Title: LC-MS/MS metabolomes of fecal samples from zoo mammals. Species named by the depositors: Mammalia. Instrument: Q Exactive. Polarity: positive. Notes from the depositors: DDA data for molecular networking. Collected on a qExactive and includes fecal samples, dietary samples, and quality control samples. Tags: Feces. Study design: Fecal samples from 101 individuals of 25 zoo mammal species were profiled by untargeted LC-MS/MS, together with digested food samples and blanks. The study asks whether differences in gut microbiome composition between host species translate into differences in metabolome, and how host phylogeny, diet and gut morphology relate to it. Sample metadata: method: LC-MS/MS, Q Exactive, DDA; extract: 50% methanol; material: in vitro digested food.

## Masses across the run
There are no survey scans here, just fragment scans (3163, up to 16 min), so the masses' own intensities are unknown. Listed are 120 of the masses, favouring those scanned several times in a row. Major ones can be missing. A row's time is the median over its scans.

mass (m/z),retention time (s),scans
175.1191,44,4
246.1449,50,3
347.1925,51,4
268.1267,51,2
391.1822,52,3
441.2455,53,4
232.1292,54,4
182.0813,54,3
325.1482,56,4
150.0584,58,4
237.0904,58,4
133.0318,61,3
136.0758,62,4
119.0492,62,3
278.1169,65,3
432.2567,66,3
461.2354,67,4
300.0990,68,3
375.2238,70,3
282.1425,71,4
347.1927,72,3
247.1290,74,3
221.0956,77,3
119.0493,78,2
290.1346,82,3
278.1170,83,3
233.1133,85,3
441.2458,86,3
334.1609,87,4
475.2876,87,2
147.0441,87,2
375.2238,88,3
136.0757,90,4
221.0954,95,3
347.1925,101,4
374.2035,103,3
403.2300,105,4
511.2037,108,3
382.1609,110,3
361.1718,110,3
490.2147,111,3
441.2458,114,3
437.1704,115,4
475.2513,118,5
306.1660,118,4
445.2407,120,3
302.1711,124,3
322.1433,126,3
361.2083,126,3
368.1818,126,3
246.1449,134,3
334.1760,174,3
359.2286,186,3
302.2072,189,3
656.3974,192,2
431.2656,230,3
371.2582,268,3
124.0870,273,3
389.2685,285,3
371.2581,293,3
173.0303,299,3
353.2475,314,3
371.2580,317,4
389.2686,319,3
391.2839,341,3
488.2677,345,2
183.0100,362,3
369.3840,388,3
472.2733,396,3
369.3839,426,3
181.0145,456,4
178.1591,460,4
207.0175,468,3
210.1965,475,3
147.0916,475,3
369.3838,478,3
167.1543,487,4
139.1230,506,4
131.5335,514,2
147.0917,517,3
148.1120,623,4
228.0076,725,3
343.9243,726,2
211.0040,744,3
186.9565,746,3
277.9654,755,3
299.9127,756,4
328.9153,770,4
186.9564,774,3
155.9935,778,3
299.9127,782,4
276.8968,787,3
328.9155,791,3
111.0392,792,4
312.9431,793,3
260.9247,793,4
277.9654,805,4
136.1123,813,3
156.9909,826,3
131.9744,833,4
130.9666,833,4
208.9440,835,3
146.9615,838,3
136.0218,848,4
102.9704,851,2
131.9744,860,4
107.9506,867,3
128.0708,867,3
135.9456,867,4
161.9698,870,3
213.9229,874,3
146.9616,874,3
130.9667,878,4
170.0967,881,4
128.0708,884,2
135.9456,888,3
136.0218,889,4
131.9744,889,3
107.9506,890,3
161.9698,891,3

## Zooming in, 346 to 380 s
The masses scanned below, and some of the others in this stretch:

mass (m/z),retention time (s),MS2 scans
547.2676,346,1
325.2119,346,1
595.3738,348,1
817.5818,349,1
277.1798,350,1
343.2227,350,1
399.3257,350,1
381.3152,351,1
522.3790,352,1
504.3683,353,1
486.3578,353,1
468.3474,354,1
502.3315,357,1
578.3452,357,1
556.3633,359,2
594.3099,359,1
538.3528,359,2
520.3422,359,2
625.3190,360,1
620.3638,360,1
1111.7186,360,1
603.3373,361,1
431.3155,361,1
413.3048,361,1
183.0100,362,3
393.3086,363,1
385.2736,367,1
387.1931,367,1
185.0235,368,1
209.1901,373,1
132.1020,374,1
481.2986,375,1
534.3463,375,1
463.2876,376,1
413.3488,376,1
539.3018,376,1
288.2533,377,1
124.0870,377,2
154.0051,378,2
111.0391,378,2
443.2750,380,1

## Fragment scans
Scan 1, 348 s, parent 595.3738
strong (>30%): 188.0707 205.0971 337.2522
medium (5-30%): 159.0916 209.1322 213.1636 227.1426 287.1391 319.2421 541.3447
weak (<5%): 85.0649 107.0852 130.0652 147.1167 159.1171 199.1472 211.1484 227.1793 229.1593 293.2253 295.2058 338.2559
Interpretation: [M+H]+ of Trp-CA (C35H50N2O6); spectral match. CC(CCC(=O)NC(Cc1c[nH]c2ccccc12)C(=O)O)C1CCC2C3C(O)CC4CC(O)CCC4(C)C3CC(O)C12C.
Peaks:
- 107.0852 = C8H11+
- 130.0652 = C9H8N+ indolylmethyl (quinolinium)
- 147.1167 = C11H15+
- 159.0916 = C10H11N2+ tryptophan immonium
- 159.1171 = C12H15+
- 188.0707 = C11H10NO2+ from *C(Cc1c[nH]c2ccccc12)C(=O)O
- 199.1472 = C15H19+
- 205.0971 = C11H13N2O2+ from *NC(Cc1c[nH]c2ccccc12)C(=O)O
- 209.1322 = C16H17+
- 211.1484 = C16H19+
- 213.1636 = C16H21+
- 227.1426 = C16H19O+
- 227.1793 = C17H23+
- 229.1593 = C16H21O+
- 287.1391 = C16H19N2O3+ from *C(C)CCC(=O)NC(Cc1c[nH]c2ccccc12)C(=O)O
- 295.2058 = C21H27O+
- 319.2421 = C24H31+
- 337.2522 = C24H33O+

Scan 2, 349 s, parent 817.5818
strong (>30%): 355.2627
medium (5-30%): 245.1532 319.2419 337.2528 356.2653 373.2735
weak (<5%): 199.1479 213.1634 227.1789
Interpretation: Ion formula C48H81O10+; adduct and structure open. (p = 1.00).
Peaks:
- 245.1532 = C16H21O2+
- 319.2419 = C24H31+
- 337.2528 = C24H33O+
- 355.2627 = C24H35O2+
- 373.2735 = C24H37O3+

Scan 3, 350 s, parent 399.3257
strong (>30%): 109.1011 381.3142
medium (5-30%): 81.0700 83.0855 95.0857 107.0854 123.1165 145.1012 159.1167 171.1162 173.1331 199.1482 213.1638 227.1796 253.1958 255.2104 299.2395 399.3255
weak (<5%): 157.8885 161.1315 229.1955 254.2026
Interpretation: Ion formula C27H43O2+; adduct and structure open. (p = 1.00).
Peaks:
- 81.0700 = C6H9+
- 83.0855 = C6H11+
- 95.0857 = C7H11+
- 107.0854 = C8H11+
- 109.1011 = C8H13+
- 123.1165 = C9H15+
- 145.1012 = C11H13+
- 159.1167 = C12H15+
- 171.1162 = C13H15+
- 173.1331 = C13H17+
- 199.1482 = C15H19+
- 213.1638 = C16H21+
- 227.1796 = C17H23+
- 229.1955 = C17H25+
- 253.1958 = C19H25+
- 255.2104 = C19H27+
- 381.3142 = C27H41O+ loss of H2O
- 399.3255 = precursor

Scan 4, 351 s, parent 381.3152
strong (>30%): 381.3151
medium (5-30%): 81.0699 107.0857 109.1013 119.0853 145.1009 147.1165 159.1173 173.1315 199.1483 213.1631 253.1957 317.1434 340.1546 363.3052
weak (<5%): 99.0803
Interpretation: Ion formula C27H41O+; adduct and structure open. (p = 0.99).
Peaks:
- 81.0699 = C6H9+
- 99.0803 = C6H11O+
- 107.0857 = C8H11+
- 109.1013 = C8H13+
- 119.0853 = C9H11+
- 145.1009 = C11H13+
- 147.1165 = C11H15+
- 159.1173 = C12H15+
- 173.1315 = C13H17+
- 199.1483 = C15H19+
- 213.1631 = C16H21+
- 253.1957 = C19H25+
- 363.3052 = C27H39+ loss of H2O
- 381.3151 = precursor

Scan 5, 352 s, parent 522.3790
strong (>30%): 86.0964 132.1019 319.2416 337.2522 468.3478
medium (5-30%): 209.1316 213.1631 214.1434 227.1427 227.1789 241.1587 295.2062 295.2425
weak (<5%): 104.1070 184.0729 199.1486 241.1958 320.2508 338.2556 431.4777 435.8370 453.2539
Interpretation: [M+H]+ of C30H51NO6: Leucocholic acid, CC(C)CC(NC(=O)CCC(C)C1CCC2C3C(O)CC4CC(O)CCC4(C)C3CC(O)C12C)C(=O)O, or an isomer much like it. (p = 0.96).
Structure candidates for C30H51NO6 [M+H]+, most likely first:
- Leucocholic acid, CC(C)CC(NC(=O)CCC(C)C1CCC2C3C(O)CC4CC(O)CCC4(C)C3CC(O)C12C)C(=O)O 0.08
- Ile-CA, CCC(C)C(NC(=O)CCC(C)C1CCC2C3C(O)CC4CC(O)CCC4(C)C3CC(O)C12C)C(=O)O 0.06
- CC(CCC(=O)NCCCCCC(=O)O)C1CCC2C3C(O)CC4CC(O)CCC4(C)C3CC(O)C12C 0.06
- CCC(C)C(NC(=O)CCC(C)C1CCC2C3CC(O)C4CC(O)CCC4(C)C3CC(O)C12C)C(=O)O 0.03
- COC(=O)C(NC(=O)CCC(C)C1CCC2C3C(O)CC4CC(O)CCC4(C)C3CC(O)C12C)C(C)C 0.03
- other 0.74
Peaks:
- 86.0964 = C5H12N+
- 132.1019 = C6H14NO2+
- 209.1316 = C16H17+
- 213.1631 = C16H21+
- 214.1434 = C11H20NO3+
- 227.1427 = C16H19O+
- 227.1789 = C17H23+
- 241.1587 = C17H21O+
- 241.1958 = C18H25+
- 468.3478 = C30H46NO3+ loss of 3 H2O

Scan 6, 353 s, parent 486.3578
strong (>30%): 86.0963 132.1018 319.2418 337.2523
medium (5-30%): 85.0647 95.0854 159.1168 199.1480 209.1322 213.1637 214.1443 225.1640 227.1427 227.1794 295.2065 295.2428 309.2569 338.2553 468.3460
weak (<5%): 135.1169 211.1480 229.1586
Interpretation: Comes out with scan 5, and the two masses fit one molecule, C30H51NO6, as [M+H]+ there and [M+H-2H2O]+ here. Likely Leucocholic acid, CC(C)CC(NC(=O)CCC(C)C1CCC2C3C(O)CC4CC(O)CCC4(C)C3CC(O)C12C)C(=O)O or a close isomer (C30H51NO6, [M+H-2H2O]+). (p = 0.85).
Structure candidates for C30H51NO6 [M+H-2H2O]+, most likely first:
- Leucocholic acid, CC(C)CC(NC(=O)CCC(C)C1CCC2C3C(O)CC4CC(O)CCC4(C)C3CC(O)C12C)C(=O)O 0.47
- Ile-CA, CCC(C)C(NC(=O)CCC(C)C1CCC2C3C(O)CC4CC(O)CCC4(C)C3CC(O)C12C)C(=O)O 0.21
- other 0.32
Peaks:
- 85.0647 = C5H9O+
- 86.0963 = C5H12N+
- 95.0854 = C7H11+
- 132.1018 = C6H14NO2+
- 135.1169 = C10H15+
- 159.1168 = C12H15+
- 199.1480 = C15H19+
- 209.1322 = C16H17+
- 211.1480 = C16H19+
- 213.1637 = C16H21+
- 214.1443 = C11H20NO3+
- 225.1640 = C17H21+
- 227.1427 = C16H19O+
- 227.1794 = C17H23+
- 229.1586 = C16H21O+
- 295.2065 = C21H27O+
- 295.2428 = C22H31+
- 309.2569 = C23H33+
- 337.2523 = C24H33O+
- 468.3460 = C30H46NO3+ loss of H2O

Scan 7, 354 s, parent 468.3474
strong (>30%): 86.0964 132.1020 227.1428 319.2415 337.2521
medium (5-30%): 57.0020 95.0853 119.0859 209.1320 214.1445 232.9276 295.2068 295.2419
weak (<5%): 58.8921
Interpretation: Ion formula C30H46NO3+; adduct and structure open. (p = 0.99).
Peaks:
- 86.0964 = C5H12N+
- 95.0853 = C7H11+
- 119.0859 = C9H11+
- 132.1020 = C6H14NO2+
- 209.1320 = C16H17+
- 214.1445 = C11H20NO3+
- 227.1428 = C16H19O+
- 295.2419 = C22H31+
- 319.2415 = C24H31+
- 337.2521 = C24H33O+

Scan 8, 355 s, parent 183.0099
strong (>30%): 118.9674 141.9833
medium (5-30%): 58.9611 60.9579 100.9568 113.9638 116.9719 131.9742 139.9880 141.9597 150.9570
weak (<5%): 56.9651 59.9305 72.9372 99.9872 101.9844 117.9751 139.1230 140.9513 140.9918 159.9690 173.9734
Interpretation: Likely inorganic or metal-containing ion. (p = 0.80)

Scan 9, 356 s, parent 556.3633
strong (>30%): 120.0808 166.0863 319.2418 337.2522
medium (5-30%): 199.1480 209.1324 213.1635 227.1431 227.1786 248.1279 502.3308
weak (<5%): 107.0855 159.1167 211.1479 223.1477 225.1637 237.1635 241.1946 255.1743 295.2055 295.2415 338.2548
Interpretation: Level 2: Phe-CA | C33H49NO6 | [M+H]+ | CC(CCC(=O)NC(Cc1ccccc1)C(=O)O)C1CCC2C3C(O)CC4CC(O)CCC4(C)C3CC(O)C12C Isomers are not excluded.
Peaks:
- 107.0855 = C8H11+
- 120.0808 = C8H10N+ phenylalanine immonium
- 159.1167 = C12H15+
- 166.0863 = C9H12NO2+ from *NC(Cc1ccccc1)C(=O)O
- 199.1480 = C15H19+
- 209.1324 = C16H17+
- 211.1479 = C16H19+
- 213.1635 = C16H21+
- 223.1477 = C17H19+
- 225.1637 = C17H21+
- 227.1431 = C16H19O+
- 227.1786 = C17H23+
- 237.1635 = C18H21+
- 241.1946 = C18H25+
- 248.1279 = C14H18NO3+ from *C(C)CCC(=O)NC(Cc1ccccc1)C(=O)O
- 255.1743 = C18H23O+
- 295.2055 = C21H27O+
- 295.2415 = C22H31+
- 319.2418 = C24H31+
- 337.2522 = C24H33O+
- 502.3308 = C33H44NO3+ loss of 3 H2O

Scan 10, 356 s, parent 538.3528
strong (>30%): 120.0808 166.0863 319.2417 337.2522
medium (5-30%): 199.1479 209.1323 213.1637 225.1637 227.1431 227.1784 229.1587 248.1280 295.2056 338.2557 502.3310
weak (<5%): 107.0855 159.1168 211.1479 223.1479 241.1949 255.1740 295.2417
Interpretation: Comes out with scan 9, and together they fit one molecule, C33H49NO6, as [M+H]+ there and [M+H-H2O]+ here. That would make the ion C33H48NO5+.
Peaks:
- 107.0855 = C8H11+
- 120.0808 = C8H10N+
- 159.1168 = C12H15+
- 166.0863 = C9H12NO2+
- 199.1479 = C15H19+
- 209.1323 = C16H17+
- 211.1479 = C16H19+
- 213.1637 = C16H21+
- 223.1479 = C17H19+
- 225.1637 = C17H21+
- 227.1431 = C16H19O+
- 227.1784 = C17H23+
- 229.1587 = C16H21O+
- 241.1949 = C18H25+
- 248.1280 = C14H18NO3+
- 255.1740 = C18H23O+
- 295.2056 = C21H27O+
- 295.2417 = C22H31+
- 319.2417 = C24H31+
- 337.2522 = C24H33O+
- 502.3310 = C33H44NO3+ loss of 2 H2O

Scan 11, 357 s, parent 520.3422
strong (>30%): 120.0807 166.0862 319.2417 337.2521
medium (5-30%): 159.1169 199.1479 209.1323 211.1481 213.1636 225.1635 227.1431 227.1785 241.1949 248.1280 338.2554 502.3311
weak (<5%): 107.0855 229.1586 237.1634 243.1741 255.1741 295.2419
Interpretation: Ion formula C33H46NO4+; adduct and structure open. (p = 1.00).
Peaks:
- 107.0855 = C8H11+
- 120.0807 = C8H10N+
- 159.1169 = C12H15+
- 166.0862 = C9H12NO2+
- 199.1479 = C15H19+
- 209.1323 = C16H17+
- 211.1481 = C16H19+
- 213.1636 = C16H21+
- 225.1635 = C17H21+
- 227.1431 = C16H19O+
- 227.1785 = C17H23+
- 229.1586 = C16H21O+
- 237.1634 = C18H21+
- 241.1949 = C18H25+
- 243.1741 = C17H23O+
- 248.1280 = C14H18NO3+
- 255.1741 = C18H23O+
- 295.2419 = C22H31+
- 319.2417 = C24H31+
- 337.2521 = C24H33O+
- 502.3311 = C33H44NO3+ loss of H2O

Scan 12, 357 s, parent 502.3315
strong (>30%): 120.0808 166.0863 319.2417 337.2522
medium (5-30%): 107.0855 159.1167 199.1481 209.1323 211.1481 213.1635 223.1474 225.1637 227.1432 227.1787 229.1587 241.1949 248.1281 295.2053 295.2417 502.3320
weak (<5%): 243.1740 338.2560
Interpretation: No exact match. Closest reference: Phe-DCA, CC(CCC(=O)NC(Cc1ccccc1)C(=O)O)C1CCC2C3CCC4CC(O)CCC4(C)C3CC(O)C12C ([M+H-2H2O]+ 504.3472), shifted by -2.0157 (-H2). 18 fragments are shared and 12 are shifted. That gives C33H44NO3+. The formula is firmer than the structure.
Peaks:
- 107.0855 = C8H11+
- 120.0808 = C8H10N+
- 159.1167 = C12H15+
- 166.0863 = C9H12NO2+
- 199.1481 = C15H19+
- 209.1323 = C16H17+
- 211.1481 = C16H19+
- 213.1635 = C16H21+
- 223.1474 = C17H19+
- 225.1637 = C17H21+
- 227.1432 = C16H19O+
- 227.1787 = C17H23+
- 229.1587 = C16H21O+
- 241.1949 = C18H25+
- 243.1740 = C17H23O+
- 248.1281 = C14H18NO3+
- 295.2053 = C21H27O+
- 319.2417 = C24H31+
- 337.2522 = C24H33O+
- 502.3320 = precursor

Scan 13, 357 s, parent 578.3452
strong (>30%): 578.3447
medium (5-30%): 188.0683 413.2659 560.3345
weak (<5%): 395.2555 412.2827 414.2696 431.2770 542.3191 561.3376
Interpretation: Comes out with scan 9, and the two masses fit one molecule, C33H49NO6, as [M+H]+ there and [M+Na]+ here. [M+Na]+, C33H49NO6, C1CC(C(C)CCC(=O)NC(Cc2ccccc2)C(=O)O)C2(C)C(O)CC3C(C(O)CC4CC(O)CCC43C)C12, Phe-CA [level 2] No standard was run, so an isomer is possible.
Peaks:
- 188.0683 = C9H11NNaO2+
- 395.2555 = C24H36NaO3+
- 412.2827 = C24H39NNaO3+
- 413.2659 = C24H38NaO4+
- 431.2770 = C24H40NaO5+
- 560.3345 = C33H47NNaO5+ loss of H2O
- 578.3447 = precursor

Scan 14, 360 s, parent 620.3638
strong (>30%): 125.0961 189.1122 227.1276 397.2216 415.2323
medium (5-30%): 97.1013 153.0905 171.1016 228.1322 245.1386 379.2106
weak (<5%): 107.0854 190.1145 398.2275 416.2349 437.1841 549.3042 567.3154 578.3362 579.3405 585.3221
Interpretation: Best ion formula, uncertain: C30H54NO12+.
Peaks:
- 97.1013 = C7H13+
- 125.0961 = C8H13O+
- 153.0905 = C9H13O2+
- 171.1016 = C9H15O3+
- 189.1122 = C9H17O4+
- 227.1276 = C12H19O4+
- 245.1386 = C12H21O5+
- 397.2216 = C21H33O7+
- 415.2323 = C21H35O8+

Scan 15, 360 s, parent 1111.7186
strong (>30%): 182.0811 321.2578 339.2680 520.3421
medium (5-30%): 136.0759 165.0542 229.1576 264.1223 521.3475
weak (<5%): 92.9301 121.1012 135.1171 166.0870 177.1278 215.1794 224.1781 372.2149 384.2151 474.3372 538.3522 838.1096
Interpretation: Best ion formula, uncertain: C66H99N2O12+. (p = 0.77).
Peaks:
- 136.0759 = C8H10NO+
- 165.0542 = C9H9O3+
- 182.0811 = C9H12NO3+
- 215.1794 = C16H23+
- 264.1223 = C14H18NO4+
- 321.2578 = C24H33+
- 339.2680 = C24H35O+
- 474.3372 = C32H44NO2+

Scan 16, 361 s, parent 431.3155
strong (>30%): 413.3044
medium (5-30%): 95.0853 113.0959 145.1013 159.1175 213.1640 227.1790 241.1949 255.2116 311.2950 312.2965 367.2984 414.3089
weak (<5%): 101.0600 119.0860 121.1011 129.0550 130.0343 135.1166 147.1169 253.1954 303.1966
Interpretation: Ion formula C27H43O4+; adduct and structure open. (p = 1.00).
Peaks:
- 95.0853 = C7H11+
- 113.0959 = C7H13O+
- 119.0860 = C9H11+
- 121.1011 = C9H13+
- 129.0550 = C6H9O3+
- 135.1166 = C10H15+
- 145.1013 = C11H13+
- 147.1169 = C11H15+
- 159.1175 = C12H15+
- 213.1640 = C16H21+
- 227.1790 = C17H23+
- 241.1949 = C18H25+
- 253.1954 = C19H25+
- 255.2116 = C19H27+
- 311.2950 = C20H39O2+
- 367.2984 = C26H39O+ loss of CH2O2 + H2O
- 413.3044 = C27H41O3+ loss of H2O

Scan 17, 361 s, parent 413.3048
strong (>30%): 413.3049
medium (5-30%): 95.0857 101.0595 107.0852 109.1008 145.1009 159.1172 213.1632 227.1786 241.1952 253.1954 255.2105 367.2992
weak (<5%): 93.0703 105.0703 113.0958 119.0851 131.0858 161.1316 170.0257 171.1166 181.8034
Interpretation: Ion formula C27H41O3+; adduct and structure open. (p = 0.98). Class: Steroids and steroid derivatives.
Peaks:
- 93.0703 = C7H9+
- 95.0857 = C7H11+
- 101.0595 = C5H9O2+
- 105.0703 = C8H9+
- 107.0852 = C8H11+
- 109.1008 = C8H13+
- 113.0958 = C7H13O+
- 119.0851 = C9H11+
- 131.0858 = C10H11+
- 145.1009 = C11H13+
- 159.1172 = C12H15+
- 161.1316 = C12H17+
- 171.1166 = C13H15+
- 213.1632 = C16H21+
- 227.1786 = C17H23+
- 241.1952 = C18H25+
- 253.1954 = C19H25+
- 255.2105 = C19H27+
- 367.2992 = C26H39O+ loss of CH2O2
- 413.3049 = precursor

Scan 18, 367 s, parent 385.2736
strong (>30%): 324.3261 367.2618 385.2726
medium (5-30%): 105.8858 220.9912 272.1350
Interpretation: Ion formula C25H37O3+; adduct and structure open. A better scan would help confirm this.

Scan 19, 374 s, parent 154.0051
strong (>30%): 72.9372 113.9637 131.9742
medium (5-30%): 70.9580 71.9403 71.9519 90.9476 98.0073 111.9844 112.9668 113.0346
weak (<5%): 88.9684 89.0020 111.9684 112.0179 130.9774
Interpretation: Likely inorganic or metal-containing ion. (p = 0.80)

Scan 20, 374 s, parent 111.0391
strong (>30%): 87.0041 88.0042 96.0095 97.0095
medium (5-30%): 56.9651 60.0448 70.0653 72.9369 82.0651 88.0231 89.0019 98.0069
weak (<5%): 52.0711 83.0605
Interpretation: Fragments with one fitting formula: 60.0448 C2H6NO+.

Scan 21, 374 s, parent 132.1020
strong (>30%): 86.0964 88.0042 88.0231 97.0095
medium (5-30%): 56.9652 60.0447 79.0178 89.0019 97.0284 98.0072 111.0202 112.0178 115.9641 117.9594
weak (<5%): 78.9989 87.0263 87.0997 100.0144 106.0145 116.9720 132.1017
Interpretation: Best ion formula, uncertain: C6H14NO2+. This spectrum alone may not be enough to confirm it. Some main peaks are unassigned, so the spectrum may be mixed.

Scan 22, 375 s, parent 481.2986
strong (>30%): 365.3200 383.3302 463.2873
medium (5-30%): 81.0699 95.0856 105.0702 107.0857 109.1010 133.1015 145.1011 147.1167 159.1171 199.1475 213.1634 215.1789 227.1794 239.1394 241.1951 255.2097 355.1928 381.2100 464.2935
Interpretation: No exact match. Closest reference: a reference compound, CC(CCCC(C)(O)COS(=O)(=O)O)C1CCC2C3C(O)CC4CC(O)CCC4(C)C3CC(O)C12C ([M+H-2H2O]+ 497.2931), shifted by -15.9949 (-O). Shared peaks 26, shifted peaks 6. Ion formula C27H45O5S+. The link is tentative.
Peaks:
- 105.0702 = C8H9+
- 107.0857 = C8H11+
- 109.1010 = C8H13+
- 133.1015 = C10H13+
- 145.1011 = C11H13+
- 147.1167 = C11H15+
- 159.1171 = C12H15+
- 199.1475 = C15H19+
- 213.1634 = C16H21+
- 215.1789 = C16H23+
- 227.1794 = C17H23+
- 241.1951 = C18H25+
- 383.3302 = C27H43O+ loss of H2O4S
- 463.2873 = C27H43O4S+ loss of H2O

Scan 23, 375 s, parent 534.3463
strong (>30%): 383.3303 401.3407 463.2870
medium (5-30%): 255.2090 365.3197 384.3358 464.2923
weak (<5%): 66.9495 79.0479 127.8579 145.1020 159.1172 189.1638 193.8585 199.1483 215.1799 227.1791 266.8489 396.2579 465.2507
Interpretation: C27H52NO7S+; most likely C27H48O7S as [M+NH4]+. No structure assigned.

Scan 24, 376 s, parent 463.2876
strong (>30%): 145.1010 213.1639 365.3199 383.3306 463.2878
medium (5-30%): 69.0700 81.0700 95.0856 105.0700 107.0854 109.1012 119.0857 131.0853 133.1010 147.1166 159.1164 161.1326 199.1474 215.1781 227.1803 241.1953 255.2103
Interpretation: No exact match. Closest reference: CARP toxin, CC(CCCC(CO)COS(=O)(=O)O)C1CCC2C3C(O)CC4CC(O)CCC4(C)C3CC(O)C12C ([M+H-2H2O]+ 497.2931), shifted by -34.0055 (-H2O2). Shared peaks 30, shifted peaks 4. That gives C27H43O4S+. The scaffold is a hypothesis.
Peaks:
- 95.0856 = C7H11+
- 105.0700 = C8H9+
- 107.0854 = C8H11+
- 109.1012 = C8H13+
- 119.0857 = C9H11+
- 131.0853 = C10H11+
- 133.1010 = C10H13+
- 145.1010 = C11H13+
- 147.1166 = C11H15+
- 159.1164 = C12H15+
- 161.1326 = C12H17+
- 199.1474 = C15H19+
- 213.1639 = C16H21+
- 227.1803 = C17H23+
- 241.1953 = C18H25+
- 255.2103 = C19H27+
- 365.3199 = C27H41+ loss of H2O4S
- 383.3306 = C27H43O+ loss of SO3
- 463.2878 = precursor

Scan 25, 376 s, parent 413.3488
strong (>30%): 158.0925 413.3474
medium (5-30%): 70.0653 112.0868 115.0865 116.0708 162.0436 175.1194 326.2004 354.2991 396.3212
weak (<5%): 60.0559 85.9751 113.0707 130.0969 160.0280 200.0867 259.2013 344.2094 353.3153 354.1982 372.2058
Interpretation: C22H44N4O3, [M+H]+: C16:0 N-Acyl Arginine or an isomer (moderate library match). CCCCCCCCCCCCCCCC(=O)NC(CCCN=C(N)N)C(=O)O Chain isomers are possible.
Peaks:
- 70.0653 = C4H8N+
- 112.0868 = C5H10N3+
- 113.0707 = C5H9N2O+
- 115.0865 = C5H11N2O+
- 116.0708 = C5H10NO2+
- 130.0969 = C5H12N3O+
- 158.0925 = C6H12N3O2+
- 175.1194 = C6H15N4O2+
- 353.3153 = C21H41N2O2+ loss of CH4N2O
- 396.3212 = C22H42N3O3+ loss of NH3
- 413.3474 = precursor

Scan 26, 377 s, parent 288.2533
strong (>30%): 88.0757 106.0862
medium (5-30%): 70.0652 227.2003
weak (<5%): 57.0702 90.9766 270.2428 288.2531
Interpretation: Level 2: Lauryl diethanolamide | C16H33NO3 | [M+H]+ | CCCCCCCCCCCC(=O)N(CCO)CCO Chain isomers are possible.
Peaks:
- 70.0652 = C4H8N+
- 88.0757 = C4H10NO+
- 106.0862 = C4H12NO2+
- 227.2003 = C14H27O2+ loss of C2H7NO
- 270.2428 = C16H32NO2+ loss of H2O
- 288.2531 = precursor

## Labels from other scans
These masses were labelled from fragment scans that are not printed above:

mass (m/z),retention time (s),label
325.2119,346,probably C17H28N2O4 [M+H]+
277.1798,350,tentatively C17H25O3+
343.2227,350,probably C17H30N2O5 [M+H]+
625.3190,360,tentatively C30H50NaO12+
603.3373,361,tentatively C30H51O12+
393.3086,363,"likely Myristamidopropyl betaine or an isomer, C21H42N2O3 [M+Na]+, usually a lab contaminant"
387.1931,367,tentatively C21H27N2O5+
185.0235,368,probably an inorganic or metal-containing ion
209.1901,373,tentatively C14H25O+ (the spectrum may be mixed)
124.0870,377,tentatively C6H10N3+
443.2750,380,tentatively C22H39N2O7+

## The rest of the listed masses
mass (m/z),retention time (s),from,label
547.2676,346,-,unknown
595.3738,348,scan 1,"putatively Trp-CA, C35H50N2O6 [M+H]+"
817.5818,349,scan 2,C48H81O10+
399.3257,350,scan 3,C27H43O2+
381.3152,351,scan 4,C27H41O+
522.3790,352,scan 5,"Leucocholic acid or an isomer, C30H51NO6 [M+H]+"
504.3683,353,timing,probably [M+H-H2O]+ of the molecule that gives 522.3790 (Leucocholic acid or an isomer)
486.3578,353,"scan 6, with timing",probably [M+H-2H2O]+ of the molecule that gives 522.3790 (Leucocholic acid or an isomer)
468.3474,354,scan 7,C30H46NO3+
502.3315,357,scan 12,C33H44NO3+
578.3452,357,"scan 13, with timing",probably [M+Na]+ of the molecule that gives 556.3633 (putatively Phe-CA)
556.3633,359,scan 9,"putatively Phe-CA, C33H49NO6 [M+H]+"
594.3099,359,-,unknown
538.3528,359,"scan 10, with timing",probably [M+H-H2O]+ of the molecule that gives 556.3633 (putatively Phe-CA)
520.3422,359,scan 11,C33H46NO4+
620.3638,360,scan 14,tentatively C30H54NO12+
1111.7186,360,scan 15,tentatively C66H99N2O12+
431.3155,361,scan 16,C27H43O4+
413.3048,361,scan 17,C27H41O3+
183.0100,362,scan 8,probably an inorganic or metal-containing ion
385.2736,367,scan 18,probably C25H37O3+
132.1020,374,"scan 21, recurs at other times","tentatively C6H14NO2+ (the spectrum may be mixed) (perhaps background, or a peak's tail)"
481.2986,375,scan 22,C27H45O5S+
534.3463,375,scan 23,probably C27H48O7S [M+NH4]+
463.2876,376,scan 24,C27H43O4S+
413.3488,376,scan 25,"tentatively C16:0 N-Acyl Arginine or an isomer, C22H44N4O3 [M+H]+"
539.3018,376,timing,probably [M+Na]+ of the molecule that gives 534.3463 (C27H48O7S)
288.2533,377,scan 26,"putatively Lauryl diethanolamide or an isomer, C16H33NO3 [M+H]+, usually a lab contaminant"
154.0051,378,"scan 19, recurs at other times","probably an inorganic or metal-containing ion (perhaps background, or a peak's tail)"
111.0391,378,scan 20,unknown

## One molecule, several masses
- At 352 s, 3 masses probably come from one molecule, Leucocholic acid or an isomer (C30H51NO6): 522.3790 [M+H]+, 504.3683 [M+H-H2O]+ and 486.3578 [M+H-2H2O]+.
- At 359 s, 3 masses probably come from one molecule, putatively Phe-CA (C33H49NO6): 556.3633 [M+H]+, 578.3452 [M+Na]+ and 538.3528 [M+H-H2O]+.
- At 375 s, 2 masses probably come from one molecule, C27H48O7S: 534.3463 [M+NH4]+ and 539.3018 [M+Na]+.